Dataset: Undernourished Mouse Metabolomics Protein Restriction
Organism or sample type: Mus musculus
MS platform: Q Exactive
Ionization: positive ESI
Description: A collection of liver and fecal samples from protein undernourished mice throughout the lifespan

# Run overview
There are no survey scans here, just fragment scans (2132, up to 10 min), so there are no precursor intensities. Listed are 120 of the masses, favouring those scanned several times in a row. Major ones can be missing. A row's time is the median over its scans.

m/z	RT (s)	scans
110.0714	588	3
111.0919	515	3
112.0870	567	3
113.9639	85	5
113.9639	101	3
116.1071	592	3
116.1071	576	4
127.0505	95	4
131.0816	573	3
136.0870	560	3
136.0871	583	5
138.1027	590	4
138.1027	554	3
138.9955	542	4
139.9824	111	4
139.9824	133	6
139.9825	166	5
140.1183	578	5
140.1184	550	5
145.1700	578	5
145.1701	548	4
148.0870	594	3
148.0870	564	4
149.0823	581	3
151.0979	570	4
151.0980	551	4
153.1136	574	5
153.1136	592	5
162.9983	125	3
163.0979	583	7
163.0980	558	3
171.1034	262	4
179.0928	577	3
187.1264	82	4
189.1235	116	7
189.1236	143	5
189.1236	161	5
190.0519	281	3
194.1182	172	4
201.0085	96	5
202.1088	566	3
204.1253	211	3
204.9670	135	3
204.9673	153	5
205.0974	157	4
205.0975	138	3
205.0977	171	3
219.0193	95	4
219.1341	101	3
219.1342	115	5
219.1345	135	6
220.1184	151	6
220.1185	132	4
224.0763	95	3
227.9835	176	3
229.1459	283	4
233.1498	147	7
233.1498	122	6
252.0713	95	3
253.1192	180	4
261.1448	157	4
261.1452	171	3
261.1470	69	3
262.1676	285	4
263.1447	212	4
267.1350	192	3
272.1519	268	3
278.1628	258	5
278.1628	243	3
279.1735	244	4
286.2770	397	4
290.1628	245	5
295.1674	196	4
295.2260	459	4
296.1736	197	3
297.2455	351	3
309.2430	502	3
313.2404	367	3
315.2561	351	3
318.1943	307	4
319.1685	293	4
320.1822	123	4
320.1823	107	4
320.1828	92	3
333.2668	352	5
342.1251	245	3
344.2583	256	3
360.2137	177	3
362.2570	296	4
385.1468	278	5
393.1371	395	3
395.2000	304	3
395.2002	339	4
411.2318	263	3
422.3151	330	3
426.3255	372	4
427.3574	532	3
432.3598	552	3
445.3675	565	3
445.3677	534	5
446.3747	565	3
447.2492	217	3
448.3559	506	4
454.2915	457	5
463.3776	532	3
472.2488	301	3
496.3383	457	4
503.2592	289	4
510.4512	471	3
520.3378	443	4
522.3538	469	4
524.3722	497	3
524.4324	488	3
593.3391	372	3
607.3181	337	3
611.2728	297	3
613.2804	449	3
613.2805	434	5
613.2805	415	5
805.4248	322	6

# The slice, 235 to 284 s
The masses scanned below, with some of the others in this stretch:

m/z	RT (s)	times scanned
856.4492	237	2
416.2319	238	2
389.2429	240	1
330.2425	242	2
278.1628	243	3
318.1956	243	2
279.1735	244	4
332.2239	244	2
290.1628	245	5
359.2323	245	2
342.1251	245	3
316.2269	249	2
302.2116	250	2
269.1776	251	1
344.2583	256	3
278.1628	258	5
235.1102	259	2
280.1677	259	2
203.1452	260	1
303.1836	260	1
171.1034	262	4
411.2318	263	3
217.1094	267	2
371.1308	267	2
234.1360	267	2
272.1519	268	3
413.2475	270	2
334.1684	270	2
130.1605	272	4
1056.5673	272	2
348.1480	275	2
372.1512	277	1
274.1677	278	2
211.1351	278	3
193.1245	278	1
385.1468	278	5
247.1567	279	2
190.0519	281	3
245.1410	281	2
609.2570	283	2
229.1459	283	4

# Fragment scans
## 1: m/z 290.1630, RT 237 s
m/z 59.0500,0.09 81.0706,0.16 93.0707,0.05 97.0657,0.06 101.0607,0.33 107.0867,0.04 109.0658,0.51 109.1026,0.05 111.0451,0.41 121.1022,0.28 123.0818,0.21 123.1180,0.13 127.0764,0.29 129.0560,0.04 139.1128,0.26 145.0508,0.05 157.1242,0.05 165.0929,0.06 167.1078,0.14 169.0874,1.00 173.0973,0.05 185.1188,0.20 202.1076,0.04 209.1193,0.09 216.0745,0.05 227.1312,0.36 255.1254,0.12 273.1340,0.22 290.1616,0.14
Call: Best ion formula, uncertain: C13H24NO6+. A better scan would help confirm this.
Assigned peaks: m/z 59.0500 C3H7O+; m/z 81.0706 C6H9+; m/z 93.0707 C7H9+; m/z 97.0657 C6H9O+; m/z 101.0607 C5H9O2+; m/z 107.0867 C8H11+; m/z 109.0658 C7H9O+; m/z 109.1026 C8H13+; m/z 111.0451 C6H7O2+; m/z 121.1022 C9H13+; m/z 123.0818 C8H11O+; m/z 123.1180 C9H15+; m/z 127.0764 C7H11O2+; m/z 129.0560 C6H9O3+; m/z 139.1128 C9H15O+; m/z 145.0508 C6H9O4+; m/z 157.1242 C9H17O2+; m/z 165.0929 C10H13O2+; m/z 167.1078 C10H15O2+; m/z 169.0874 C9H13O3+; m/z 173.0973 C12H13O+; m/z 185.1188 C10H17O3+; m/z 202.1076 C9H16NO4+ (loss of C4H8O2); m/z 209.1193 C12H17O3+; m/z 255.1254 C13H19O5+ (loss of H2O + NH3); m/z 273.1340 C13H21O6+ (loss of NH3); m/z 290.1616 C13H24NO6+ precursor

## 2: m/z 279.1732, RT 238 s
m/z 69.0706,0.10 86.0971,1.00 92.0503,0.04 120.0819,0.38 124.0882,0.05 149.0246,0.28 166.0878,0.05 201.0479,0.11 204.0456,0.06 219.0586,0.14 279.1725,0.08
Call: Tentatively H-Ile-Phe, CCC(C)C(N)C(=O)NC(Cc1ccccc1)C(=O)O or a related isomer (C15H22N2O3, [M+H]+). A better scan would help confirm this.
Assigned peaks: m/z 69.0706 C5H9+; m/z 86.0971 C5H12N+; m/z 92.0503 C6H6N+; m/z 120.0819 C8H10N+; m/z 149.0246 C8H5O3+; m/z 166.0878 C9H12NO2+; m/z 279.1725 C15H23N2O3+ precursor
Candidates for C15H22N2O3 [M+H]+, with the chance of each: H-Ile-Phe, CCC(C)C(N)C(=O)NC(Cc1ccccc1)C(=O)O, p=0.19; H-Leu-Phe-OH, CC(C)CC(N)C(=O)NC(Cc1ccccc1)C(=O)O, p=0.12; something else, p=0.69

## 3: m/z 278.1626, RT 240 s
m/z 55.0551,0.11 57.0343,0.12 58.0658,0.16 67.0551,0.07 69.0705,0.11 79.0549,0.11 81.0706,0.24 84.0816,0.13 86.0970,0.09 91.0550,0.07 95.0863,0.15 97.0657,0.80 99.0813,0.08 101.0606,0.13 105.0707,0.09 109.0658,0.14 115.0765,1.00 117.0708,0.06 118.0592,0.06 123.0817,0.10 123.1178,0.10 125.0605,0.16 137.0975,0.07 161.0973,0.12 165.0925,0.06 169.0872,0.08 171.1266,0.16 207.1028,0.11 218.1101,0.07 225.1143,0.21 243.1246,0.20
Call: Ion C12H24NO6+, likely [M+NH4]+ of C12H20O6; structure open. A better scan would help confirm this.
Assigned peaks: m/z 55.0551 C4H7+; m/z 57.0343 C3H5O+; m/z 67.0551 C5H7+; m/z 69.0705 C5H9+; m/z 79.0549 C6H7+; m/z 81.0706 C6H9+; m/z 91.0550 C7H7+; m/z 95.0863 C7H11+; m/z 97.0657 C6H9O+; m/z 99.0813 C6H11O+; m/z 101.0606 C5H9O2+; m/z 105.0707 C8H9+; m/z 109.0658 C7H9O+; m/z 115.0765 C6H11O2+; m/z 117.0708 C9H9+; m/z 123.0817 C8H11O+; m/z 123.1178 C9H15+; m/z 125.0605 C7H9O2+; m/z 137.0975 C9H13O+; m/z 161.0973 C11H13O+; m/z 165.0925 C10H13O2+; m/z 169.0872 C9H13O3+; m/z 207.1028 C12H15O3+; m/z 225.1143 C12H17O4+ (loss of 2 H2O + NH3); m/z 243.1246 C12H19O5+ (loss of H2O + NH3)

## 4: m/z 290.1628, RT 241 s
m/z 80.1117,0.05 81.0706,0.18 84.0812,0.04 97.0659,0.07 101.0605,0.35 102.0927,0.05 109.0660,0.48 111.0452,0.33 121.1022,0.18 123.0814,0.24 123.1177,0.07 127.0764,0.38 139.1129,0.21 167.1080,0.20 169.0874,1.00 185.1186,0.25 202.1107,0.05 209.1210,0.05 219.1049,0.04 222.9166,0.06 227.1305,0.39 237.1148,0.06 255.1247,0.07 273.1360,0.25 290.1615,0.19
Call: Best ion formula, uncertain: C13H24NO6+. A better scan would help confirm this.
Assigned peaks: m/z 81.0706 C6H9+; m/z 97.0659 C6H9O+; m/z 101.0605 C5H9O2+; m/z 109.0660 C7H9O+; m/z 111.0452 C6H7O2+; m/z 121.1022 C9H13+; m/z 123.0814 C8H11O+; m/z 123.1177 C9H15+; m/z 127.0764 C7H11O2+; m/z 139.1129 C9H15O+; m/z 167.1080 C10H15O2+; m/z 169.0874 C9H13O3+; m/z 185.1186 C10H17O3+; m/z 227.1305 C12H19O4+ (loss of CH5NO2); m/z 237.1148 C13H17O4+ (loss of 2 H2O + NH3); m/z 255.1247 C13H19O5+ (loss of H2O + NH3); m/z 273.1360 C13H21O6+ (loss of NH3); m/z 290.1615 C13H24NO6+ precursor

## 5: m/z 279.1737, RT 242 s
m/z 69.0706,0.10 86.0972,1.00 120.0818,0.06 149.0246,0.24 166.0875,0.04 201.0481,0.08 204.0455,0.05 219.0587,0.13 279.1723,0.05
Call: Tentatively H-Ile-Phe, CCC(C)C(N)C(=O)NC(Cc1ccccc1)C(=O)O or a related isomer (C15H22N2O3, [M+H]+). A better scan would help confirm this.
Assigned peaks: m/z 69.0706 C5H9+; m/z 86.0972 C5H12N+; m/z 120.0818 C8H10N+; m/z 149.0246 C8H5O3+; m/z 166.0875 C9H12NO2+; m/z 279.1723 C15H23N2O3+ precursor
Candidates for C15H22N2O3 [M+H]+, with the chance of each: H-Ile-Phe, CCC(C)C(N)C(=O)NC(Cc1ccccc1)C(=O)O, p=0.22; H-Leu-Phe-OH, CC(C)CC(N)C(=O)NC(Cc1ccccc1)C(=O)O, p=0.14; something else, p=0.64

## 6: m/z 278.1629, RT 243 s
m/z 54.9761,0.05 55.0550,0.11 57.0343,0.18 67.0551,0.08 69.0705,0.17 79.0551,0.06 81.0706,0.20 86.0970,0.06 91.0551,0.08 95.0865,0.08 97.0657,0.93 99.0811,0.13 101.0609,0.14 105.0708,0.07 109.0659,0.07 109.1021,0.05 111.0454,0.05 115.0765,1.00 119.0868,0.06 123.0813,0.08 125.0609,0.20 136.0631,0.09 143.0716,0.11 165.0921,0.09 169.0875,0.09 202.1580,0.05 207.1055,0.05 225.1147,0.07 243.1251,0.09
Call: Ion C12H24NO6+, likely [M+NH4]+ of C12H20O6; structure open.
Assigned peaks: m/z 55.0550 C4H7+; m/z 57.0343 C3H5O+; m/z 67.0551 C5H7+; m/z 69.0705 C5H9+; m/z 79.0551 C6H7+; m/z 81.0706 C6H9+; m/z 91.0551 C7H7+; m/z 95.0865 C7H11+; m/z 97.0657 C6H9O+; m/z 99.0811 C6H11O+; m/z 101.0609 C5H9O2+; m/z 105.0708 C8H9+; m/z 109.0659 C7H9O+; m/z 109.1021 C8H13+; m/z 111.0454 C6H7O2+; m/z 115.0765 C6H11O2+; m/z 119.0868 C9H11+; m/z 123.0813 C8H11O+; m/z 125.0609 C7H9O2+; m/z 143.0716 C7H11O3+; m/z 165.0921 C10H13O2+; m/z 169.0875 C9H13O3+; m/z 225.1147 C12H17O4+ (loss of 2 H2O + NH3); m/z 243.1251 C12H19O5+ (loss of H2O + NH3)

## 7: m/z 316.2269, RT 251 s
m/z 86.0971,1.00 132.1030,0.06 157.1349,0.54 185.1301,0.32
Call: Ion C15H30N3O4+, likely [M+H]+ of C15H29N3O4; structure open.
Assigned peaks: m/z 86.0971 C5H12N+; m/z 132.1030 C6H14NO2+; m/z 157.1349 C8H17N2O+; m/z 185.1301 C9H17N2O2+

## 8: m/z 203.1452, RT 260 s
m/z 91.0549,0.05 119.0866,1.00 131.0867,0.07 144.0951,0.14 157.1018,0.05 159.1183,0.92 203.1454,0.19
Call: Best ion formula, uncertain: C14H19O+. A better scan would help confirm this.
Assigned peaks: m/z 91.0549 C7H7+; m/z 119.0866 C9H11+ (loss of C5H8O); m/z 131.0867 C10H11+ (loss of C4H8O); m/z 157.1018 C12H13+ (loss of C2H6O); m/z 159.1183 C12H15+ (loss of C2H4O); m/z 203.1454 C14H19O+ precursor

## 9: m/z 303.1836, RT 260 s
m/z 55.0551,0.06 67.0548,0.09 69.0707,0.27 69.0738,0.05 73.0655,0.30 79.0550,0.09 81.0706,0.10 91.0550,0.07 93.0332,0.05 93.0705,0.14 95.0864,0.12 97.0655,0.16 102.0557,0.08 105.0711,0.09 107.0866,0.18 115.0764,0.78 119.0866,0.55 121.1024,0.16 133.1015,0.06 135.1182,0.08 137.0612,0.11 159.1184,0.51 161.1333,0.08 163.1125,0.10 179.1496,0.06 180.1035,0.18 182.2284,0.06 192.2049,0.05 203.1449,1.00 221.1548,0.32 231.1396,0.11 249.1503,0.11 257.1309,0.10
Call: Best ion formula, uncertain: C15H27O6+. A better scan would help confirm this.
Assigned peaks: m/z 55.0551 C4H7+; m/z 67.0548 C5H7+; m/z 69.0707 C5H9+; m/z 73.0655 C4H9O+; m/z 79.0550 C6H7+; m/z 81.0706 C6H9+; m/z 91.0550 C7H7+; m/z 93.0332 C6H5O+; m/z 93.0705 C7H9+; m/z 95.0864 C7H11+; m/z 97.0655 C6H9O+; m/z 105.0711 C8H9+; m/z 107.0866 C8H11+; m/z 115.0764 C6H11O2+; m/z 119.0866 C9H11+; m/z 121.1024 C9H13+; m/z 133.1015 C10H13+; m/z 135.1182 C10H15+; m/z 137.0612 C8H9O2+; m/z 159.1184 C12H15+; m/z 161.1333 C12H17+; m/z 163.1125 C11H15O+; m/z 203.1449 C14H19O+; m/z 221.1548 C14H21O2+; m/z 231.1396 C15H19O2+; m/z 249.1503 C15H21O3+ (loss of 3 H2O)

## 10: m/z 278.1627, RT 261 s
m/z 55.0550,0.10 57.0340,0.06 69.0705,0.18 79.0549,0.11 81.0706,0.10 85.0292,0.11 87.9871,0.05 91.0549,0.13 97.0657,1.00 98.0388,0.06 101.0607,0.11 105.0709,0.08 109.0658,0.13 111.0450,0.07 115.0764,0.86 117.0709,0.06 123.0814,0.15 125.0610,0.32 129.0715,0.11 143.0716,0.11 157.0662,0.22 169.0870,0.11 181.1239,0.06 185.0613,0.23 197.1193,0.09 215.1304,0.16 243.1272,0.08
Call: Ion C12H24NO6+, likely [M+NH4]+ of C12H20O6; structure open.
Assigned peaks: m/z 55.0550 C4H7+; m/z 57.0340 C3H5O+; m/z 69.0705 C5H9+; m/z 79.0549 C6H7+; m/z 81.0706 C6H9+; m/z 85.0292 C4H5O2+; m/z 91.0549 C7H7+; m/z 97.0657 C6H9O+; m/z 101.0607 C5H9O2+; m/z 105.0709 C8H9+; m/z 109.0658 C7H9O+; m/z 111.0450 C6H7O2+; m/z 115.0764 C6H11O2+; m/z 117.0709 C9H9+; m/z 123.0814 C8H11O+; m/z 125.0610 C7H9O2+; m/z 129.0715 C10H9+; m/z 143.0716 C7H11O3+; m/z 169.0870 C9H13O3+; m/z 181.1239 C11H17O2+; m/z 197.1193 C11H17O3+; m/z 215.1304 C11H19O4+ (loss of CH5NO2)

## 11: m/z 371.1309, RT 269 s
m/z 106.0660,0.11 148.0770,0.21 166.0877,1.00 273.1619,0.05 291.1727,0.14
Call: Best ion formula, uncertain: C16H23N2O6S+. Another ion of the same compound would help confirm this.
Assigned peaks: m/z 106.0660 C7H8N+; m/z 148.0770 C9H10NO+; m/z 166.0877 C9H12NO2+; m/z 273.1619 C16H21N2O2+ (loss of H2O4S); m/z 291.1727 C16H23N2O3+ (loss of SO3)

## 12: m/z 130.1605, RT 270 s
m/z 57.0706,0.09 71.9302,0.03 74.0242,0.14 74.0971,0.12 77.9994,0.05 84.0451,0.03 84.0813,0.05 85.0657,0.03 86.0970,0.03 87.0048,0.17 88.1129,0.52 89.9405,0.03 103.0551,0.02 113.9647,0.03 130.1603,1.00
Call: The ion is C8H20N+. Likely class: Organonitrogen compounds.
Assigned peaks: m/z 57.0706 C4H9+ (loss of C4H11N); m/z 74.0971 C4H12N+ (loss of C4H8); m/z 86.0970 C5H12N+ (loss of C3H8); m/z 88.1129 C5H14N+ (loss of C3H6); m/z 130.1603 C8H20N+ precursor

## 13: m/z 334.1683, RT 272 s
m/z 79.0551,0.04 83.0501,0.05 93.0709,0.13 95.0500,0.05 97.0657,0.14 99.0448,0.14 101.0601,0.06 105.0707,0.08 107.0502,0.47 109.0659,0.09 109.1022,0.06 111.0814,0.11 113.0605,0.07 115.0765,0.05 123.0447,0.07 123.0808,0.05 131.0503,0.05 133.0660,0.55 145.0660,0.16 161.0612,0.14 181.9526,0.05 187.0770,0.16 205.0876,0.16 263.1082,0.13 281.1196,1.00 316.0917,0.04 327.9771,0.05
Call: Ion C18H24NO5+, likely [M+NH4]+ of C18H20O5; structure open.
Assigned peaks: m/z 79.0551 C6H7+; m/z 83.0501 C5H7O+; m/z 93.0709 C7H9+; m/z 95.0500 C6H7O+; m/z 97.0657 C6H9O+; m/z 99.0448 C5H7O2+; m/z 101.0601 C5H9O2+; m/z 105.0707 C8H9+; m/z 107.0502 C7H7O+; m/z 109.0659 C7H9O+; m/z 109.1022 C8H13+; m/z 111.0814 C7H11O+; m/z 113.0605 C6H9O2+; m/z 115.0765 C6H11O2+; m/z 123.0447 C7H7O2+; m/z 123.0808 C8H11O+; m/z 131.0503 C9H7O+; m/z 133.0660 C9H9O+; m/z 145.0660 C10H9O+; m/z 161.0612 C10H9O2+; m/z 187.0770 C12H11O2+; m/z 205.0876 C12H13O3+; m/z 263.1082 C18H15O2+; m/z 281.1196 C18H17O3+ (loss of 2 H2O + NH3)

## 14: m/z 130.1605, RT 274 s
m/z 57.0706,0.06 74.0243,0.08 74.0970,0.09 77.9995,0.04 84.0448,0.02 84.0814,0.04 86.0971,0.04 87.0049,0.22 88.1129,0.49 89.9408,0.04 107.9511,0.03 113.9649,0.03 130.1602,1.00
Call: Best ion formula, uncertain: C8H20N+. A better scan would help confirm this.
Assigned peaks: m/z 57.0706 C4H9+ (loss of C4H11N); m/z 74.0970 C4H12N+ (loss of C4H8); m/z 86.0971 C5H12N+ (loss of C3H8); m/z 88.1129 C5H14N+ (loss of C3H6); m/z 130.1602 C8H20N+ precursor

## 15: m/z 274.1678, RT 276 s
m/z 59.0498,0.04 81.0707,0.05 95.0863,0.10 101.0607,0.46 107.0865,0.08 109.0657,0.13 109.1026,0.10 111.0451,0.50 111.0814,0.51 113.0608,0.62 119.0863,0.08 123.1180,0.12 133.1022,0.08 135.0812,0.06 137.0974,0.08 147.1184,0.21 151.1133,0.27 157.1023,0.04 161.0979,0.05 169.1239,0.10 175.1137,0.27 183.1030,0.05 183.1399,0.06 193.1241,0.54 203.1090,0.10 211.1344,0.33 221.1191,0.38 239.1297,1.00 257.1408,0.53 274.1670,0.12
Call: Ion C13H24NO5+, likely [M+NH4]+ of C13H20O5; structure open.
Assigned peaks: m/z 59.0498 C3H7O+; m/z 81.0707 C6H9+; m/z 95.0863 C7H11+; m/z 101.0607 C5H9O2+; m/z 107.0865 C8H11+; m/z 109.0657 C7H9O+; m/z 109.1026 C8H13+; m/z 111.0451 C6H7O2+; m/z 111.0814 C7H11O+; m/z 113.0608 C6H9O2+; m/z 119.0863 C9H11+; m/z 123.1180 C9H15+; m/z 133.1022 C10H13+; m/z 135.0812 C9H11O+; m/z 137.0974 C9H13O+; m/z 147.1184 C11H15+; m/z 151.1133 C10H15O+; m/z 157.1023 C12H13+; m/z 161.0979 C11H13O+; m/z 169.1239 C10H17O2+; m/z 175.1137 C12H15O+; m/z 183.1030 C10H15O3+ (loss of C3H9NO2); m/z 183.1399 C11H19O2+ (loss of C2H5NO3); m/z 193.1241 C12H17O2+; m/z 203.1090 C13H15O2+; m/z 211.1344 C12H19O3+ (loss of CH5NO2); m/z 221.1191 C13H17O3+ (loss of 2 H2O + NH3); m/z 239.1297 C13H19O4+ (loss of H2O + NH3); m/z 257.1408 C13H21O5+ (loss of NH3); m/z 274.1670 C13H24NO5+ precursor
Candidates for C13H20O5 [M+NH4]+, with the chance of each: CC1CC(C)(C2OC(=O)C(C)C(O)C2C)OC1=O, p=0.37; CC(=O)C1(C)CC2(O)CC(C)(C(C)=O)OC2(C)O1, p=0.08; something else, p=0.55

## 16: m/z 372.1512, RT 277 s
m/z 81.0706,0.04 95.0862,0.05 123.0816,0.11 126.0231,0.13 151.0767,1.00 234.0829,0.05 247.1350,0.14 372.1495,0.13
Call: Ion C17H26NO6S+, likely [M+H]+ of C17H25NO6S; structure open. Likely class: Benzopyrans. A better scan would help confirm this.
Assigned peaks: m/z 81.0706 C6H9+; m/z 95.0862 C7H11+; m/z 123.0816 C8H11O+; m/z 126.0231 C2H8NO3S+; m/z 151.0767 C9H11O2+; m/z 372.1495 C17H26NO6S+ precursor
Candidates for C17H25NO6S [M+H]+, with the chance of each: Cc1c(O)cc2c(c1C)OC(C)(CCC(=O)NCCS(=O)(=O)O)CC2 (in silico), p=0.16; something else, p=0.84

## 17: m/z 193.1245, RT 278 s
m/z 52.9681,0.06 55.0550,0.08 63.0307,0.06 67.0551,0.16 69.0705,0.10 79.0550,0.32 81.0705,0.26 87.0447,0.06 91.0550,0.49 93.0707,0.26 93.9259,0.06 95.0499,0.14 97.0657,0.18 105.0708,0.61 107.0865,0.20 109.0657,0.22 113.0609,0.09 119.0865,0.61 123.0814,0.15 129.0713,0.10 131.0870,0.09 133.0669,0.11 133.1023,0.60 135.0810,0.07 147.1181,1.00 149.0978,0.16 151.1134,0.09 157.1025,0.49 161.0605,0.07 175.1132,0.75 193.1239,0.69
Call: Best ion formula, uncertain: C12H17O2+. A better scan would help confirm this.
Assigned peaks: m/z 55.0550 C4H7+; m/z 67.0551 C5H7+; m/z 69.0705 C5H9+; m/z 79.0550 C6H7+; m/z 81.0705 C6H9+; m/z 87.0447 C4H7O2+; m/z 91.0550 C7H7+; m/z 93.0707 C7H9+; m/z 95.0499 C6H7O+ (loss of C6H10O); m/z 97.0657 C6H9O+ (loss of C6H8O); m/z 105.0708 C8H9+ (loss of C4H8O2); m/z 107.0865 C8H11+ (loss of C4H6O2); m/z 109.0657 C7H9O+ (loss of C5H8O); m/z 113.0609 C6H9O2+ (loss of C6H8); m/z 119.0865 C9H11+ (loss of C3H6O2); m/z 123.0814 C8H11O+ (loss of C4H6O); m/z 129.0713 C10H9+; m/z 131.0870 C10H11+ (loss of C2H6O2); m/z 133.0669 C9H9O+ (loss of C3H8O); m/z 133.1023 C10H13+ (loss of C2H4O2); m/z 135.0810 C9H11O+ (loss of C3H6O); m/z 147.1181 C11H15+ (loss of CH2O2); m/z 149.0978 C10H13O+ (loss of C2H4O); m/z 151.1134 C10H15O+ (loss of C2H2O); m/z 157.1025 C12H13+ (loss of 2 H2O); m/z 175.1132 C12H15O+ (loss of H2O); m/z 193.1239 C12H17O2+ precursor

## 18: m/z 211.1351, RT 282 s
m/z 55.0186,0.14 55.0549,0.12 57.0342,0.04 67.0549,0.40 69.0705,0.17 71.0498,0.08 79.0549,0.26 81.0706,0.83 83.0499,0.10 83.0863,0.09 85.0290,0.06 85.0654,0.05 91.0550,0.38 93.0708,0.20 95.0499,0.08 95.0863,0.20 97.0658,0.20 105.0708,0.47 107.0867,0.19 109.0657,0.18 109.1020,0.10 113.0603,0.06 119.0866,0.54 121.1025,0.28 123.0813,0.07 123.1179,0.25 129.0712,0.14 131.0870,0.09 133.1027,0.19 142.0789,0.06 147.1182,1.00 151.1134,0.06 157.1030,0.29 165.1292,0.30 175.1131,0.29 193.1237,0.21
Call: Best ion formula, uncertain: C12H19O3+. A better scan would help confirm this.
Assigned peaks: m/z 55.0186 C3H3O+; m/z 55.0549 C4H7+; m/z 57.0342 C3H5O+; m/z 67.0549 C5H7+; m/z 69.0705 C5H9+; m/z 71.0498 C4H7O+; m/z 79.0549 C6H7+; m/z 81.0706 C6H9+; m/z 83.0499 C5H7O+; m/z 83.0863 C6H11+; m/z 85.0290 C4H5O2+; m/z 85.0654 C5H9O+; m/z 91.0550 C7H7+; m/z 93.0708 C7H9+; m/z 95.0499 C6H7O+; m/z 95.0863 C7H11+; m/z 97.0658 C6H9O+; m/z 105.0708 C8H9+; m/z 107.0867 C8H11+; m/z 109.0657 C7H9O+; m/z 109.1020 C8H13+; m/z 113.0603 C6H9O2+ (loss of C6H10O); m/z 119.0866 C9H11+ (loss of C3H8O3); m/z 121.1025 C9H13+ (loss of C3H6O3); m/z 123.0813 C8H11O+ (loss of C4H8O2); m/z 123.1179 C9H15+ (loss of C3H4O3); m/z 129.0712 C10H9+; m/z 131.0870 C10H11+; m/z 133.1027 C10H13+ (loss of C2H6O3); m/z 147.1182 C11H15+ (loss of CH2O2 + H2O); m/z 151.1134 C10H15O+ (loss of C2H4O2); m/z 157.1030 C12H13+ (loss of 3 H2O); m/z 165.1292 C11H17O+ (loss of CH2O2); m/z 175.1131 C12H15O+ (loss of 2 H2O); m/z 193.1237 C12H17O2+ (loss of H2O)

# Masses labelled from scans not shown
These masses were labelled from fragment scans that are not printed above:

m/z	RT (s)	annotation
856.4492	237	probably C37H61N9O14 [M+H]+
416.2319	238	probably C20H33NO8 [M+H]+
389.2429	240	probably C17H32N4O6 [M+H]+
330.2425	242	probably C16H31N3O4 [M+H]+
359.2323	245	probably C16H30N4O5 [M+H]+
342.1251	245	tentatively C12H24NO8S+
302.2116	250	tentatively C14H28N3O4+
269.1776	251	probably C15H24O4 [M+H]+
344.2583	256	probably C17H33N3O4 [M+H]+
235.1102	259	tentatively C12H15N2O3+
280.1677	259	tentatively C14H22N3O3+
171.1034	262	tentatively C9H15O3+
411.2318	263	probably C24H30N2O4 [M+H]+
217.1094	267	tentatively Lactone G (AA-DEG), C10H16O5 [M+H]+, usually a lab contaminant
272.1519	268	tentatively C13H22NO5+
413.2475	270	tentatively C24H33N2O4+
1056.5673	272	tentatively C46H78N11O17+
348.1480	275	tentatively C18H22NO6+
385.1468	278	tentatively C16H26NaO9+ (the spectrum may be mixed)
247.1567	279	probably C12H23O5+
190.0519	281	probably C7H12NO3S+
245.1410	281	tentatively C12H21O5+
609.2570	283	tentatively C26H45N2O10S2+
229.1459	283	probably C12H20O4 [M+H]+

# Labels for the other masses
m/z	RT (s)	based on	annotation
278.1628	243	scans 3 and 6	probably C12H20O6 [M+NH4]+
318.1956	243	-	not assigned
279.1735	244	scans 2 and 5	tentatively H-Ile-Phe or an isomer, C15H22N2O3 [M+H]+
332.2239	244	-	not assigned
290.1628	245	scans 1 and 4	tentatively C13H24NO6+
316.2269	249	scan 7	probably C15H29N3O4 [M+H]+
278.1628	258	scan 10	probably C12H20O6 [M+NH4]+
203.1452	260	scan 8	tentatively C14H19O+
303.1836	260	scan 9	tentatively C15H27O6+
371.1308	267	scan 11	tentatively C16H23N2O6S+
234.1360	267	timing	probably [M+NH4]+ of the molecule that gives 217.1094 (tentatively Lactone G (AA-DEG)), usually a lab contaminant
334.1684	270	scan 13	probably C18H20O5 [M+NH4]+
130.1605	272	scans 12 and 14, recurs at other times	C8H20N+ (perhaps background, or a peak's tail)
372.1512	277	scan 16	probably C17H25NO6S [M+H]+
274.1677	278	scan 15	probably C13H20O5 [M+NH4]+
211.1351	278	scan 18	tentatively C12H19O3+
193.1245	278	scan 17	tentatively C12H17O2+

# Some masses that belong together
- At 267 s, 2 masses probably come from one molecule, tentatively Lactone G (AA-DEG) (C10H16O5), usually a lab contaminant: 217.1094 [M+H]+ and 234.1360 [M+NH4]+.